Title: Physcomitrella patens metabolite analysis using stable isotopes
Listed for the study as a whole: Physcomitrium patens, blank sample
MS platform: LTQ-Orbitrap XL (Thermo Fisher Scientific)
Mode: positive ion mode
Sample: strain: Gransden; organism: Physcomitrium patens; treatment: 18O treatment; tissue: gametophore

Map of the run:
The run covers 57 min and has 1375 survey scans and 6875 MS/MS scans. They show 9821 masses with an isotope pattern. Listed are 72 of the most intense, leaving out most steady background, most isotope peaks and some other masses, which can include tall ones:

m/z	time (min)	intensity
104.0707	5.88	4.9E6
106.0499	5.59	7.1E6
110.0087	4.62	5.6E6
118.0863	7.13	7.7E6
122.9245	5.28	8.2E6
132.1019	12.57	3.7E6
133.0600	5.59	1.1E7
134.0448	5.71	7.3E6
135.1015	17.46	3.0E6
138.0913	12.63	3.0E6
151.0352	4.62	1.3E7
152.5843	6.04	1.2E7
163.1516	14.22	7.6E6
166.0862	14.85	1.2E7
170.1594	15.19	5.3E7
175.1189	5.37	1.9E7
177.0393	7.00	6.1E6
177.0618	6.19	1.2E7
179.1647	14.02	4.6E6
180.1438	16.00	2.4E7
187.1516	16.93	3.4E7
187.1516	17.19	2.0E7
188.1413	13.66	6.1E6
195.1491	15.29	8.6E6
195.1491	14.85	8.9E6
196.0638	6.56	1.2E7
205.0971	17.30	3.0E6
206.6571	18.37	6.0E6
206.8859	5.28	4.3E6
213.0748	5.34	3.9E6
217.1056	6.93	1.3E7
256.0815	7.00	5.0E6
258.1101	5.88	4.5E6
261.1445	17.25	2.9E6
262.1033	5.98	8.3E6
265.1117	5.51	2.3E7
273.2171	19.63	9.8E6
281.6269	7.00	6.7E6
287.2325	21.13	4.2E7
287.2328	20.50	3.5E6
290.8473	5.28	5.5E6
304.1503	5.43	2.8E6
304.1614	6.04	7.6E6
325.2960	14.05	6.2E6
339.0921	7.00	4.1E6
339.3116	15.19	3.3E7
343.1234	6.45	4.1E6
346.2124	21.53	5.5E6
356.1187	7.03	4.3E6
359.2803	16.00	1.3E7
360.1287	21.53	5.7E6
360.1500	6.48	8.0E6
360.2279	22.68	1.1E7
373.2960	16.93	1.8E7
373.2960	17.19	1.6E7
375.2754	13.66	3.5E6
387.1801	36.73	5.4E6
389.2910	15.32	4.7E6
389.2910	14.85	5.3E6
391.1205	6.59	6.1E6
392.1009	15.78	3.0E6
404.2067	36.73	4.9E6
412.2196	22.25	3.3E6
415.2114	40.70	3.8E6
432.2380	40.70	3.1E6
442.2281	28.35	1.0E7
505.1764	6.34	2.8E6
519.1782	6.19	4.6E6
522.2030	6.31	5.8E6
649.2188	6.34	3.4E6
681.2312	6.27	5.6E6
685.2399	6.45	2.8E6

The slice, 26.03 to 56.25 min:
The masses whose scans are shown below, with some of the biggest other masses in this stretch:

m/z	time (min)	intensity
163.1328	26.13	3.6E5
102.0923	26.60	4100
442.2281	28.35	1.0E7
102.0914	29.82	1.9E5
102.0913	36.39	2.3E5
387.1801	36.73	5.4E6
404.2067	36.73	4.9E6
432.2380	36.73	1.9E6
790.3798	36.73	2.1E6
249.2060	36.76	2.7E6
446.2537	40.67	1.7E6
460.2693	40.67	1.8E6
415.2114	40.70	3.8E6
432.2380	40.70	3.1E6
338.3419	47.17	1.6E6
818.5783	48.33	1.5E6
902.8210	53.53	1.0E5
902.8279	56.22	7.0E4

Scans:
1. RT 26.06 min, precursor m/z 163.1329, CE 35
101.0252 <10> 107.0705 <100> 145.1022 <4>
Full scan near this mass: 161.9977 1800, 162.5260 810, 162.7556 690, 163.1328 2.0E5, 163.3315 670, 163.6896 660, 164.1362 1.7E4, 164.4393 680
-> Composition C8H19O3+; not identified further. (p = 1.00).
Chance of each structure for C8H18O3 [M+H]+:
  0.16 Diethylene glycol diethyl ether, CCOCCOCCOCC
  0.84 other

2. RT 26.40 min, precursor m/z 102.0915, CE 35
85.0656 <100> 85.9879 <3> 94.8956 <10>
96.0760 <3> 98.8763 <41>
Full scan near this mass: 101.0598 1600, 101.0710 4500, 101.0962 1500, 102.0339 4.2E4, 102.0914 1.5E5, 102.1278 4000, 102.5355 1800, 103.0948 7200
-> Composition C5H12NO+; not identified further. (p = 0.95)

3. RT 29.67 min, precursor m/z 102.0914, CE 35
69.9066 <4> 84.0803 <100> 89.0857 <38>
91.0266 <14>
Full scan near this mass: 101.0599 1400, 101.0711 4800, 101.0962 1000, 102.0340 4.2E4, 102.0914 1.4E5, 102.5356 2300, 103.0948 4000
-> Composition C5H12NO+; not identified further. (p = 0.90)

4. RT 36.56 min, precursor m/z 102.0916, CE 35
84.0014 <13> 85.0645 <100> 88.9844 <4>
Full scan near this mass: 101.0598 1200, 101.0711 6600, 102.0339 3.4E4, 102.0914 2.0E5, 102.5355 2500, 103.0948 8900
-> Composition C5H12NO+; not identified further. (p = 0.96)

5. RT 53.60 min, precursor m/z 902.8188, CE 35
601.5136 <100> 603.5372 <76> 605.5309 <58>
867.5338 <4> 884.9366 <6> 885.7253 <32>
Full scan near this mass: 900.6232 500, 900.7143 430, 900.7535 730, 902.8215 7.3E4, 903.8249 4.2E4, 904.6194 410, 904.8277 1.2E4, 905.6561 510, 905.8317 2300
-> Likely formula C57H104O6 ([M+NH4]+, ion C57H108NO6+). (p = 0.92) Class: Glycerolipids.

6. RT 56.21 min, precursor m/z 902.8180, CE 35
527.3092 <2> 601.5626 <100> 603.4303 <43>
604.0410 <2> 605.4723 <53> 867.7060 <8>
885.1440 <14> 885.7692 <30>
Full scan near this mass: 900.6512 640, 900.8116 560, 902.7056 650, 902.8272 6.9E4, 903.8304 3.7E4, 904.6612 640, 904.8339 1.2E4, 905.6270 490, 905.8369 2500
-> Composition C57H108NO6+; not identified further. (p = 0.95)

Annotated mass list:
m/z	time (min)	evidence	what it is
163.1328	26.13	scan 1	C8H19O3+
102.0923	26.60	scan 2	C5H12NO+
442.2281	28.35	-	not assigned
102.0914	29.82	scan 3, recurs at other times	C5H12NO+ (perhaps background, or a peak's tail)
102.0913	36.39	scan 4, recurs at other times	C5H12NO+ (perhaps background, or a peak's tail)
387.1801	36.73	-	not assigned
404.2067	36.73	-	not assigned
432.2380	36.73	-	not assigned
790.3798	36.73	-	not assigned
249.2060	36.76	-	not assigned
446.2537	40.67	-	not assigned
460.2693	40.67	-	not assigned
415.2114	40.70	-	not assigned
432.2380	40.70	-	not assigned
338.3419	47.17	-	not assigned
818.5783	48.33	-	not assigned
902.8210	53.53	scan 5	probably C57H104O6 [M+NH4]+
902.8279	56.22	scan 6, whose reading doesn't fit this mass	not assigned